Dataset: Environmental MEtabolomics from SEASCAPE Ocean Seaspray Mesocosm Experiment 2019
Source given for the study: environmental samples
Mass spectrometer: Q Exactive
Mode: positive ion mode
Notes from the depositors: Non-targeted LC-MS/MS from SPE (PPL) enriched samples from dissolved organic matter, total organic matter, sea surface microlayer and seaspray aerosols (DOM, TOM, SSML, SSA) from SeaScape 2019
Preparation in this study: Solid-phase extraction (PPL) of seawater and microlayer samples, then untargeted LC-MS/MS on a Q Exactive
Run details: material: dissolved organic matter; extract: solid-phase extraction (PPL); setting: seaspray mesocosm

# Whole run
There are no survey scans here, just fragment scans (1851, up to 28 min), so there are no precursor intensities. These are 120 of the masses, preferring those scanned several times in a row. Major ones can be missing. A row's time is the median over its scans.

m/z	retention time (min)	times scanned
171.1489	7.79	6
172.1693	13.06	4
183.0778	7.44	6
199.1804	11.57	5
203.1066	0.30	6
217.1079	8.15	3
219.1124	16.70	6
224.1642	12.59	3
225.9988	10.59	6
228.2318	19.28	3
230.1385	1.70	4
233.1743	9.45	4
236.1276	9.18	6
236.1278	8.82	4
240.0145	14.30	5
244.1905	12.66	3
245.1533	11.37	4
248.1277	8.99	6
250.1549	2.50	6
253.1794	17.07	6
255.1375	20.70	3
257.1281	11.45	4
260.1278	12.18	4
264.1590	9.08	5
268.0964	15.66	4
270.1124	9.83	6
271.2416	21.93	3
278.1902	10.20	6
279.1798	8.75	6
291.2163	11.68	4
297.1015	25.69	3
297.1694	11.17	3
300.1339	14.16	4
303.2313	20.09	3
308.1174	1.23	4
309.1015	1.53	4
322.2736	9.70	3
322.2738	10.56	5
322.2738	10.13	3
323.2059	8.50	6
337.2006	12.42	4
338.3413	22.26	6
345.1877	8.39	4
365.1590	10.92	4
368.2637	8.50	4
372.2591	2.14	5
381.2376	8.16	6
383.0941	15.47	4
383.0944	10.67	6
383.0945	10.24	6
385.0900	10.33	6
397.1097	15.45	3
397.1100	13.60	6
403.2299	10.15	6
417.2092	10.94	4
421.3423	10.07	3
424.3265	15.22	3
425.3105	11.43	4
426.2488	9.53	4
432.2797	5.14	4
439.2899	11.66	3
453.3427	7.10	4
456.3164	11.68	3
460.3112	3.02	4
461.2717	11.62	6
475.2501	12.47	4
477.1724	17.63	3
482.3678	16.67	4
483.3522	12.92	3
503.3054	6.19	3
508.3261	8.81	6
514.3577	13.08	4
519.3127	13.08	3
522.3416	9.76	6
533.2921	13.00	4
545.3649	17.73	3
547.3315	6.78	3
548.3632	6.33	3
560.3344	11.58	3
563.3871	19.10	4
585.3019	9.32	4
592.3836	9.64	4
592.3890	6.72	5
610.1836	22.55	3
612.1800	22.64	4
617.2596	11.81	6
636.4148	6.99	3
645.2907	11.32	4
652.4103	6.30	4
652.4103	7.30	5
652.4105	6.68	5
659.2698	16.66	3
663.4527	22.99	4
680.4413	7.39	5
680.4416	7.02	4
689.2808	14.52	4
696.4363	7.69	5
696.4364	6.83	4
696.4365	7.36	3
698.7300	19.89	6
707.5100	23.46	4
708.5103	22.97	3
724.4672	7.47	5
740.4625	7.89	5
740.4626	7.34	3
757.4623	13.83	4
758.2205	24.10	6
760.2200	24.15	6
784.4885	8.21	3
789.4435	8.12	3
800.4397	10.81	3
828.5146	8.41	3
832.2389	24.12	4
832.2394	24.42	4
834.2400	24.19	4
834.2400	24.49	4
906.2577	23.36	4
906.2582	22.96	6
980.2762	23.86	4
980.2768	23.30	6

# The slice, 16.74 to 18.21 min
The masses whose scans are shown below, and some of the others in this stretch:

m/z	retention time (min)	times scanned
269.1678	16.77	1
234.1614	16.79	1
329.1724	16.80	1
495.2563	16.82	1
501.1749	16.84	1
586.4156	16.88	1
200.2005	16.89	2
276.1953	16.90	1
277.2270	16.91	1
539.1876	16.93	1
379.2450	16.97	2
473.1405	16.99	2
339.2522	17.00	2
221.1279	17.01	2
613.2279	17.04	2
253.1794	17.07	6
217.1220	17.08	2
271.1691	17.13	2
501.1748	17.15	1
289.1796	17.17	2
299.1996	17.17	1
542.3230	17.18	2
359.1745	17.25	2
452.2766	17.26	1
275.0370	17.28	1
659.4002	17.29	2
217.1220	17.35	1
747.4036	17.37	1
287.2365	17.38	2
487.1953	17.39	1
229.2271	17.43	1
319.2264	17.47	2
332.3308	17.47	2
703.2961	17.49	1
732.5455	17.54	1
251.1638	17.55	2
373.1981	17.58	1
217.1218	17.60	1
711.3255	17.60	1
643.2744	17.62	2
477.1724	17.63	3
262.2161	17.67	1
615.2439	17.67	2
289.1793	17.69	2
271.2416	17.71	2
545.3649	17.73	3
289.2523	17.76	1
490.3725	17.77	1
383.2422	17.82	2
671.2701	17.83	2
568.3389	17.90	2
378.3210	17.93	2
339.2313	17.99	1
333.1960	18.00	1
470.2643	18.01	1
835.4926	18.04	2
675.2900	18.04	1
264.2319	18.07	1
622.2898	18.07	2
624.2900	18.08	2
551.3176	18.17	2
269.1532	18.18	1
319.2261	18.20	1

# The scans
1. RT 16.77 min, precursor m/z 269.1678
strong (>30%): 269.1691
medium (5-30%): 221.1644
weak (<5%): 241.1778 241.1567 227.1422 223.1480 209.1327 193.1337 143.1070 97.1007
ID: Mass differences fit CH4S to 221.1644. Small ions: 97.1007 C7H13+.

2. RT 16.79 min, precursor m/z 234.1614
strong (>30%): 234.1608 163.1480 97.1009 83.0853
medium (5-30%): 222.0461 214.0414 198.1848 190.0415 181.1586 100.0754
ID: Best ion formula, uncertain: C12H25ClNO+.
Annotated peaks: 83.0853 C6H11+ | 97.1009 C7H13+ | 100.0754 C5H10NO+ | 198.1848 C12H24NO+ (HCl lost) | 234.1608 precursor

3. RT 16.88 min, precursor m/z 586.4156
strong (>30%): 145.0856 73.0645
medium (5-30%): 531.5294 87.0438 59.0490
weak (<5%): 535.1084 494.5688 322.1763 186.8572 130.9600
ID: Likely formula C28H56O11 ([M+NH4]+, ion C28H60NO11+).
Annotated peaks: 59.0490 C3H7O+ | 73.0645 C4H9O+ | 87.0438 C4H7O2+ | 145.0856 C7H13O3+

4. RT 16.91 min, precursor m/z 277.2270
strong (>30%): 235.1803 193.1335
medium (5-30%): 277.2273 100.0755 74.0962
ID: Tentatively 3-[2,6-di(propan-2-yl)phenyl]-1,1-diethylurea, CCN(CC)C(=O)Nc1c(C(C)C)cccc1C(C)C (C17H28N2O, [M+H]+).
Annotated peaks: 74.0962 C4H12N+ | 100.0755 C5H10NO+ | 193.1335 C11H17N2O+ (C6H12 lost) | 235.1803 C14H23N2O+ (C3H6 lost) | 277.2273 precursor
Ranked candidates for C17H28N2O [M+H]+: 3-[2,6-di(propan-2-yl)phenyl]-1,1-diethylurea, CCN(CC)C(=O)Nc1c(C(C)C)cccc1C(C)C (66%) | something else (34%)

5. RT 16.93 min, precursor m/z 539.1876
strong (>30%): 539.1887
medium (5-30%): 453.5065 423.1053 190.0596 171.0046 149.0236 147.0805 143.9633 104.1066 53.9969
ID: The ion is C27H32NaO10+. This scan alone may not settle the call.

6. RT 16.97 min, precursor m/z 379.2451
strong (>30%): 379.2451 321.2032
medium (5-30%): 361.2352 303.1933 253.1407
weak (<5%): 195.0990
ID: Likely formula C20H36O5 ([M+Na]+, ion C20H36NaO5+).
Annotated peaks: 195.0990 C9H16NaO3+ | 253.1407 C12H22NaO4+ | 303.1933 C17H28NaO3+ (C3H8O2 lost) | 321.2032 C17H30NaO4+ (C3H6O lost) | 361.2352 C20H34NaO4+ (H2O lost) | 379.2451 precursor

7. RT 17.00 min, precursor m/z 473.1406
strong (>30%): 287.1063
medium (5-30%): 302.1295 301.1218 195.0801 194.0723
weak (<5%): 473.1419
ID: Formula candidates: C22H26NaO10+ 0.62. If right, neutral C22H26O10, [M+Na]+. Under C22H26NaO10+: assigned ions: 301.1218 C21H17O2+, 287.1063 C20H15O2+, 195.0801 C14H11O+.

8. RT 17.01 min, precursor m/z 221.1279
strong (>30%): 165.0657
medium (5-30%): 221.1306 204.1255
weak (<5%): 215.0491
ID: The ion is C12H17N2O2+.
Annotated peaks: 165.0657 C8H9N2O2+ (C4H8 lost) | 204.1255 C12H16N2O+•
Ranked candidates for C12H16N2O2 [M+H]+: 2,2,4-trimethyl-6-nitro-3,4-dihydro-1H-quinoline, CC1CC(C)(C)Nc2ccc([N+](=O)[O-])cc21 (13%) | something else (87%)

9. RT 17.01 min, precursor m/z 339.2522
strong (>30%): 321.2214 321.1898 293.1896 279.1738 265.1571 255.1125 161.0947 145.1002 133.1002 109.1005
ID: Best ion formula, uncertain: C20H35O4+.

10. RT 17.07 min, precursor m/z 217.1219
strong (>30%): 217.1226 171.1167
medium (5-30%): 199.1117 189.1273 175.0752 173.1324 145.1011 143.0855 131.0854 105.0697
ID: Level 3: related to the [M+H]+ ion of Dehydrocostus lactone, C=C1C(=O)OC2C1CCC(=C)C1CCC(=C)C12, with -CH2 (-14.0157 Da). 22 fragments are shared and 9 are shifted. Likely C14H16O2, observed as [M+H]+. Likely change: one CH2 fewer (demethylated form or lower homolog). Treat the relationship as a lead only.
Annotated peaks: 105.0697 C8H9+ | 131.0854 C10H11+ (C4H6O2 lost) | 143.0855 C11H11+ (C3H6O2 lost) | 145.1011 C11H13+ (C3H4O2 lost) | 171.1167 C13H15+ (CH2O2 lost) | 173.1324 C13H17+ (CO2 lost) | 175.0752 C11H11O2+ (C3H6 lost) | 189.1273 C13H17O+ (CO lost) | 199.1117 C14H15O+ (H2O lost) | 217.1226 precursor

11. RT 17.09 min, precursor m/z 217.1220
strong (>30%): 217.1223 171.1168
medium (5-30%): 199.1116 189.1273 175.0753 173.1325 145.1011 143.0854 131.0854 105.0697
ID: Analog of Dehydrocostus lactone (C=C1C(=O)OC2C1CCC(=C)C1CCC(=C)C12); mass difference -14.0157, -CH2. (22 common, 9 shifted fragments) So [M+H]+ of C14H16O2. Suggests one CH2 fewer (demethylated form or lower homolog). The link is tentative.
Annotated peaks: 105.0697 C8H9+ | 131.0854 C10H11+ (C4H6O2 lost) | 143.0854 C11H11+ (C3H6O2 lost) | 145.1011 C11H13+ (C3H4O2 lost) | 171.1168 C13H15+ (CH2O2 lost) | 173.1325 C13H17+ (CO2 lost) | 175.0753 C11H11O2+ (C3H6 lost) | 189.1273 C13H17O+ (CO lost) | 199.1116 C14H15O+ (H2O lost) | 217.1223 precursor

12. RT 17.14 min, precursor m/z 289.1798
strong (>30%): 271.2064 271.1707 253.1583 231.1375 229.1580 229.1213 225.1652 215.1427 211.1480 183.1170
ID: The ion is C18H25O3+.
Annotated peaks: 183.1170 C14H15+ | 211.1480 C16H19+ (C2H6O3 lost) | 215.1427 C15H19O+ (C3H6O2 lost) | 229.1213 C15H17O2+ (C3H8O lost) | 229.1580 C16H21O+ (C2H4O2 lost) | 231.1375 C15H19O2+ (C3H6O lost) | 253.1583 C18H21O+ (2 H2O lost)

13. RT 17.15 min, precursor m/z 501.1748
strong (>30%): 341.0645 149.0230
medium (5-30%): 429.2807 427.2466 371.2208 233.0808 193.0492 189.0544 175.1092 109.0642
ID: Best ion formula, uncertain: C26H29O10+.
Annotated peaks: 109.0642 C7H9O+ | 149.0230 C8H5O3+ | 189.0544 C11H9O3+ | 193.0492 C10H9O4+ | 233.0808 C13H13O4+ | 341.0645 C18H13O7+

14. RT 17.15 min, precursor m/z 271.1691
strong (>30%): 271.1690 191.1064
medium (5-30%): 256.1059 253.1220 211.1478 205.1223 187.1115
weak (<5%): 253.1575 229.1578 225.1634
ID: The ion is C18H23O2+.
Annotated peaks: 187.1115 C13H15O+ (C5H8O lost) | 191.1064 C12H15O2+ (C6H8 lost) | 205.1223 C13H17O2+ (C5H6 lost) | 211.1478 C16H19+ (C2H4O2 lost) | 225.1634 C17H21+ (CH2O2 lost) | 229.1578 C16H21O+ (C2H2O lost) | 253.1575 C18H21O+ (H2O lost) | 271.1690 precursor

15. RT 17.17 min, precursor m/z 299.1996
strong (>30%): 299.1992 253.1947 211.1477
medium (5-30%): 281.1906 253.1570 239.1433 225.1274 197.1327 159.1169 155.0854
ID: Best ion formula, uncertain: C20H27O2+.
Annotated peaks: 155.0854 C12H11+ | 159.1169 C12H15+ | 197.1327 C15H17+ | 211.1477 C16H19+ (C4H8O2 lost) | 225.1274 C16H17O+ (C4H10O lost) | 239.1433 C17H19O+ (C3H8O lost) | 253.1947 C19H25+ (CH2O2 lost) | 299.1992 precursor

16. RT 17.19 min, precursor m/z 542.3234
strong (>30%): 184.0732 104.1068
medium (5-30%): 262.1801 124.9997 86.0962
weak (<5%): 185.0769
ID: lysophosphatidylcholine; LPC 20:5; C28H48NO7P; [M+H]+.
Annotated peaks: 86.0962 C5H12N+ | 104.1068 C5H14NO+ | 124.9997 C2H6O4P+ | 184.0732 C5H15NO4P+ | 262.1801 C16H24NO2+

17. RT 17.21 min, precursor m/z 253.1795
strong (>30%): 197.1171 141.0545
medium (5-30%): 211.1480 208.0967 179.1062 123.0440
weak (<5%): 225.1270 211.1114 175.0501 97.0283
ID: Likely formula C15H24O3 ([M+H]+, ion C15H25O3+).
Annotated peaks: 97.0283 C5H5O2+ | 123.0440 C7H7O2+ | 141.0545 C7H9O3+ | 179.1062 C11H15O2+ (C4H10O lost) | 197.1171 C11H17O3+ (C4H8 lost)

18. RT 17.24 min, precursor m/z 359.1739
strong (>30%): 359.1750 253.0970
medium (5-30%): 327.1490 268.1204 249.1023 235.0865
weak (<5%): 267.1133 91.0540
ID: Likely formula C23H22N2O2 ([M+H]+, ion C23H23N2O2+).
Annotated peaks: 235.0865 C15H11N2O+ | 249.1023 C16H13N2O+ | 253.0970 C15H13N2O2+ | 268.1204 C16H16N2O2+• | 327.1490 C22H19N2O+ (CH4O lost) | 359.1750 precursor

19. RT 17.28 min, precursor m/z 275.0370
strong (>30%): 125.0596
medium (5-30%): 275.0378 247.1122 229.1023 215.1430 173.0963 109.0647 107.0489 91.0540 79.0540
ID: Formula candidates: C14H11O4S+ 0.80; C8H12NaO9+ 0.20. If right, neutral C14H10O4S, [M+H]+. Under C14H11O4S+: fragment formulas: 107.0489 C7H7O+, 91.0540 C7H7+, 79.0540 C6H7+.

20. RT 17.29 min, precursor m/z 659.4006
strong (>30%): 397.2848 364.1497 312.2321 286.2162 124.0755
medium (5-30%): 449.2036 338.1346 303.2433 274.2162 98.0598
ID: Small ions: 124.0755 C7H10NO+, 98.0598 C5H8NO+.

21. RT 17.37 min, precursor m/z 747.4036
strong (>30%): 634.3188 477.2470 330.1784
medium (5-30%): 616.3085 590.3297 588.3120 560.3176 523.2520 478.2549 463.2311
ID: Likely formula C38H56N6O8 ([M+Na]+, ion C38H56N6NaO8+).
Annotated peaks: 330.1784 C16H25N3NaO3+ | 523.2520 C26H36N4NaO6+ | 560.3176 C29H47NNaO8+ | 588.3120 C28H45N4NaO8+• | 590.3297 C31H45N5NaO5+ | 616.3085 C32H43N5NaO6+ | 634.3188 C32H45N5NaO7+

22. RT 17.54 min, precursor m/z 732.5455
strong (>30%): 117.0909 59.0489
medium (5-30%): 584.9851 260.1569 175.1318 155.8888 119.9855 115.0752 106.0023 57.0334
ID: [M+NH4]+ of C36H74O13, probably PPG (12), CC(O)COC(C)COC(C)COC(C)COC(C)COC(C)COC(C)COC(C)COC(C)COC(C)COC(C)COC(C)CO. This scan alone may not settle the call.
Annotated peaks: 57.0334 C3H5O+ | 59.0489 C3H7O+ | 115.0752 C6H11O2+ | 117.0909 C6H13O2+ | 175.1318 C9H19O3+
Ranked candidates for C36H74O13 [M+NH4]+: PPG (12), CC(O)COC(C)COC(C)COC(C)COC(C)COC(C)COC(C)COC(C)COC(C)COC(C)COC(C)COC(C)CO (78%) | something else (22%)

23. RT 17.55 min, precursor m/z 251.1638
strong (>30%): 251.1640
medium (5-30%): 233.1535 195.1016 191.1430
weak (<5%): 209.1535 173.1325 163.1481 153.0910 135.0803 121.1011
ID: Likely formula C15H22O3 ([M+H]+, ion C15H23O3+).
Annotated peaks: 121.1011 C9H13+ | 135.0803 C9H11O+ | 153.0910 C9H13O2+ (C6H10O lost) | 163.1481 C12H19+ (C3H4O3 lost) | 173.1325 C13H17+ (C2H6O3 lost) | 191.1430 C13H19O+ (C2H4O2 lost) | 195.1016 C11H15O3+ (C4H8 lost) | 209.1535 C13H21O2+ (C2H2O lost) | 233.1535 C15H21O2+ (H2O lost) | 251.1640 precursor

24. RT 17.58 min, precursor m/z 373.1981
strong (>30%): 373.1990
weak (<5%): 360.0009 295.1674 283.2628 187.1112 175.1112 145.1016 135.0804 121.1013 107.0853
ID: Best ion formula, uncertain: C20H30NaO5+.
Annotated peaks: 107.0853 C8H11+ | 121.1013 C9H13+ | 135.0804 C9H11O+ | 145.1016 C11H13+ | 175.1112 C12H15O+ | 187.1112 C13H15O+ | 373.1990 precursor
Ranked candidates for C20H30O5 [M+Na]+: CC(C)(O)C1=CC23CCC4C(C)(C(=O)O)CCCC4(C)C2CC1OO3 (12%) | something else (88%)

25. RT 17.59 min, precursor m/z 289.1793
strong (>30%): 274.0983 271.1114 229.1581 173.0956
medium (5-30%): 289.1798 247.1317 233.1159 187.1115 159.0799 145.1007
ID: The ion is C18H25O3+.
Annotated peaks: 145.1007 C11H13+ | 159.0799 C11H11O+ | 173.0956 C12H13O+ | 187.1115 C13H15O+ | 229.1581 C16H21O+ (C2H4O2 lost) | 233.1159 C14H17O3+ (C4H8 lost) | 247.1317 C15H19O3+ (C3H6 lost) | 289.1798 precursor

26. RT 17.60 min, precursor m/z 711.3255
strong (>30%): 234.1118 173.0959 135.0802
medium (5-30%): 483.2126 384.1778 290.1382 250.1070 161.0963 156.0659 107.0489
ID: Best ion formula, uncertain: C41H47N2O9+.
Annotated peaks: 107.0489 C7H7O+ | 135.0802 C9H11O+ | 156.0659 C7H10NO3+ | 161.0963 C11H13O+ | 173.0959 C12H13O+ | 234.1118 C13H16NO3+ | 250.1070 C13H16NO4+ | 290.1382 C16H20NO4+ | 384.1778 C19H28O8+• | 483.2126 C26H31N2O7+

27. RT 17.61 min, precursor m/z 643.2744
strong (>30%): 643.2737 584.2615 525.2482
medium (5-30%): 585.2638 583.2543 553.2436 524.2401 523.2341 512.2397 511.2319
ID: Likely formula C35H38N4O8 ([M+H]+, ion C35H39N4O8+).
Annotated peaks: 553.2436 C32H33N4O5+ (C3H6O3 lost) | 583.2543 C33H35N4O6+ (C2H4O2 lost) | 643.2737 precursor

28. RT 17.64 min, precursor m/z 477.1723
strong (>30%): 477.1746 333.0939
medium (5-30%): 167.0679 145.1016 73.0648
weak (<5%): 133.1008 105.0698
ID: The ion is C22H30NaO10+.
Annotated peaks: 73.0648 C4H9O+ | 145.1016 C11H13+ | 167.0679 C7H12NaO3+ | 333.0939 C15H18NaO7+ | 477.1746 precursor

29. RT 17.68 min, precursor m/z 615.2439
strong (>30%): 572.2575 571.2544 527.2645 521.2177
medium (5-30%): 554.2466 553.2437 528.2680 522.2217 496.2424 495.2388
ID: Likely formula C33H34N4O8 ([M+H]+, ion C33H35N4O8+).
Annotated peaks: 495.2388 C30H31N4O3+ | 521.2177 C31H29N4O4+ (C2H6O4 lost) | 527.2645 C31H35N4O4+ (C2O4 lost) | 553.2437 C32H33N4O5+ (CH2O3 lost) | 571.2544 C32H35N4O6+ (CO2 lost)

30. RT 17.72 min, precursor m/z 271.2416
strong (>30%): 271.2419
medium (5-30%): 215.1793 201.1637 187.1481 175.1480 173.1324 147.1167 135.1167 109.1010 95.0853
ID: The ion is C20H31+.
Annotated peaks: 95.0853 C7H11+ | 109.1010 C8H13+ | 135.1167 C10H15+ | 147.1167 C11H15+ | 173.1324 C13H17+ (C7H14 lost) | 175.1480 C13H19+ (C7H12 lost) | 187.1481 C14H19+ (C6H12 lost) | 201.1637 C15H21+ (C5H10 lost) | 215.1793 C16H23+ (C4H8 lost) | 271.2419 precursor

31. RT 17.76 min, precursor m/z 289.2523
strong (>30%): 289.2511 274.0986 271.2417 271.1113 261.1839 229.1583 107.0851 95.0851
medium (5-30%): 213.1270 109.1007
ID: Likely formula C20H32O ([M+H]+, ion C20H33O+).

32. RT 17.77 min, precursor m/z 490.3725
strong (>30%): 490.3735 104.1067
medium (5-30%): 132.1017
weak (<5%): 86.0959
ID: Likely LDGCC 16:0, CCCCCCCCCCCCCCCC(=O)OCC(O)COC(OCC[N+](C)(C)C)C(=O)[O-] or a close isomer (C26H51NO7, [M+H]+).
Annotated peaks: 104.1067 C5H14NO+ | 132.1017 C6H14NO2+ | 490.3735 precursor

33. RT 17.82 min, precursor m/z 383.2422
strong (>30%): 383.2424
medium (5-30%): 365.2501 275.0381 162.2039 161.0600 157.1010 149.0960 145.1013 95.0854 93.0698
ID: Best ion formula, uncertain: C21H35O6+. This scan alone may not settle the call.

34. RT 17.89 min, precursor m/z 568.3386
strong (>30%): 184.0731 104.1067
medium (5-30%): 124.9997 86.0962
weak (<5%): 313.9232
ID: Lipid: LPC 22:6 (C30H50NO7P, [M+H]+). The chain is known only by its carbons and double bonds.
Annotated peaks: 86.0962 C5H12N+ | 104.1067 C5H14NO+ | 124.9997 C2H6O4P+ | 184.0731 C5H15NO4P+

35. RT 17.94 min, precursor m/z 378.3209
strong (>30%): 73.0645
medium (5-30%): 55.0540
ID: The ion is C20H44NO5+.
Annotated peaks: 55.0540 C4H7+ | 73.0645 C4H9O+
Ranked candidates: 1,6,11,16,21-pentaoxacyclopentacosane, C1CCOCCCCOCCCCOCCCCOCCCCOC1 as [M+NH4]+ (49%) | 4-[4-[4-[4-(4-aminobutoxy)butoxy]butoxy]butoxy]butan-1-ol, NCCCCOCCCCOCCCCOCCCCOCCCCO as [M+H]+ (6%) | something else (45%)

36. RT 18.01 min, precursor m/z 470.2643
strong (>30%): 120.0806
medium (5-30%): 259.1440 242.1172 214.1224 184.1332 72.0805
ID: Best ion formula, uncertain: C26H36N3O5+.
Annotated peaks: 72.0805 C4H10N+ | 120.0806 C8H10N+ | 184.1332 C10H18NO2+ | 214.1224 C14H16NO+ | 242.1172 C15H16NO2+ | 259.1440 C15H19N2O2+

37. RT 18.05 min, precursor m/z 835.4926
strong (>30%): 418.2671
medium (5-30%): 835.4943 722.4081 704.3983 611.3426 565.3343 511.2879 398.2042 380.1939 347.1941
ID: Likely formula C43H68N6O9 ([M+Na]+, ion C43H68N6NaO9+).
Annotated peaks: 380.1939 C20H27N3NaO3+ | 398.2042 C20H29N3NaO4+ | 418.2671 C21H37N3NaO4+ | 704.3983 C37H55N5NaO7+ | 722.4081 C37H57N5NaO8+ | 835.4943 precursor

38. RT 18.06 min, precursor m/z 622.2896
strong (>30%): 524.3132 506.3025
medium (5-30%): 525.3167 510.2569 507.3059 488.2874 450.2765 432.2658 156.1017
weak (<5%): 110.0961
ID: Mass differences fit H3PO4 to 524.3132. Small ions: 156.1017 C8H14NO2+.

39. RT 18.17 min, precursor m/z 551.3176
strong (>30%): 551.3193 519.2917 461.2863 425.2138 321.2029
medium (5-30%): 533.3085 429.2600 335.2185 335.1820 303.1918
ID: Likely formula C28H48O9 ([M+Na]+, ion C28H48NaO9+).
Annotated peaks: 303.1918 C17H28NaO3+ | 321.2029 C17H30NaO4+ | 335.1820 C17H28NaO5+ | 335.2185 C18H32NaO4+ | 425.2138 C20H34NaO8+ | 429.2600 C24H38NaO5+ | 461.2863 C25H42NaO6+ (C3H6O3 lost) | 519.2917 C27H44NaO8+ (CH4O lost) | 533.3085 C28H46NaO8+ (H2O lost) | 551.3193 precursor

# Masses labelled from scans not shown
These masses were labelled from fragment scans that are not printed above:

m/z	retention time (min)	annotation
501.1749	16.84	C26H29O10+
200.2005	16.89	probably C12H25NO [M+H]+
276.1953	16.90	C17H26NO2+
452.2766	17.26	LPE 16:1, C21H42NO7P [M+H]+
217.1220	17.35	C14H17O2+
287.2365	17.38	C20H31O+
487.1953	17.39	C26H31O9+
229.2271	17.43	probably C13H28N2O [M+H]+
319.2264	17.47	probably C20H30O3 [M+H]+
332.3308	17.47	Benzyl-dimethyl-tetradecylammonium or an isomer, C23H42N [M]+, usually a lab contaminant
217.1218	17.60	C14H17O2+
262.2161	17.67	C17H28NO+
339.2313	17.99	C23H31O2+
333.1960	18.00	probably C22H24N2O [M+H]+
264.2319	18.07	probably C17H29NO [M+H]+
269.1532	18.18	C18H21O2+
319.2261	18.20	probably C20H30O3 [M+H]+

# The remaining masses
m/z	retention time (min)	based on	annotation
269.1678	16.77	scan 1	not assigned
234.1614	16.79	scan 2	tentatively C12H25ClNO+
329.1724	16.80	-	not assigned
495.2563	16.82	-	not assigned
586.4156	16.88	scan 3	probably C28H56O11 [M+NH4]+
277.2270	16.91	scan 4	tentatively 3-[2,6-di(propan-2-yl)phenyl]-1,1-diethylurea, C17H28N2O [M+H]+
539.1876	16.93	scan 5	probably C27H32NaO10+
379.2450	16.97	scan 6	probably C20H36O5 [M+Na]+
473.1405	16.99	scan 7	not assigned
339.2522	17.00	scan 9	tentatively C20H35O4+
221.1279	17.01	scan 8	C12H17N2O2+
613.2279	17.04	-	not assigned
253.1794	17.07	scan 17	probably C15H24O3 [M+H]+
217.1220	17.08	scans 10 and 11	probably C14H16O2 [M+H]+
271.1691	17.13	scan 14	C18H23O2+
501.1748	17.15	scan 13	tentatively C26H29O10+
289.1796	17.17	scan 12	C18H25O3+
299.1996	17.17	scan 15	tentatively C20H27O2+
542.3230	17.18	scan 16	LPC 20:5, C28H48NO7P [M+H]+
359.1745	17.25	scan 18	probably C23H22N2O2 [M+H]+
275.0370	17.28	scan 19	not assigned
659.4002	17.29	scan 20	not assigned
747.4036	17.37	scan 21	probably C38H56N6O8 [M+Na]+
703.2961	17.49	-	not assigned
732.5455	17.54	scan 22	likely PPG (12), C36H74O13 [M+NH4]+, usually a lab contaminant
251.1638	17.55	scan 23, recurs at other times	probably C15H22O3 [M+H]+ (perhaps background, or a peak's tail)
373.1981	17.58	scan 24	tentatively C20H30NaO5+
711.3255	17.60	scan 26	tentatively C41H47N2O9+
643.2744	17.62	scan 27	probably C35H38N4O8 [M+H]+
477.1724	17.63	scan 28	C22H30NaO10+
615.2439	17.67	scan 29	probably C33H34N4O8 [M+H]+
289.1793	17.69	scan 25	C18H25O3+
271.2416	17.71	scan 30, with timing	probably [M+H-H2O]+ of the molecule that gives 289.2523 (C20H32O)
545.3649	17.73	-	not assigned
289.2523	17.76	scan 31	probably C20H32O [M+H]+
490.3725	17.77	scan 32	likely LDGCC 16:0 or an isomer, C26H51NO7 [M+H]+
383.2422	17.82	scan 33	tentatively C21H35O6+
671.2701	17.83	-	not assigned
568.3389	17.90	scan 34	LPC 22:6, C30H50NO7P [M+H]+
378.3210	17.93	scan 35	C20H44NO5+
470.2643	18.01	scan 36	tentatively C26H36N3O5+
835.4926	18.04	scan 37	probably C43H68N6O9 [M+Na]+
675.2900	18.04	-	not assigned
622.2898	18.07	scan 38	not assigned
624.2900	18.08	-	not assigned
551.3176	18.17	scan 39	probably C28H48O9 [M+Na]+

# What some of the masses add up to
- At 17.76 min, 2 masses probably come from one molecule, C20H32O: 289.2523 [M+H]+ and 271.2416 [M+H-H2O]+.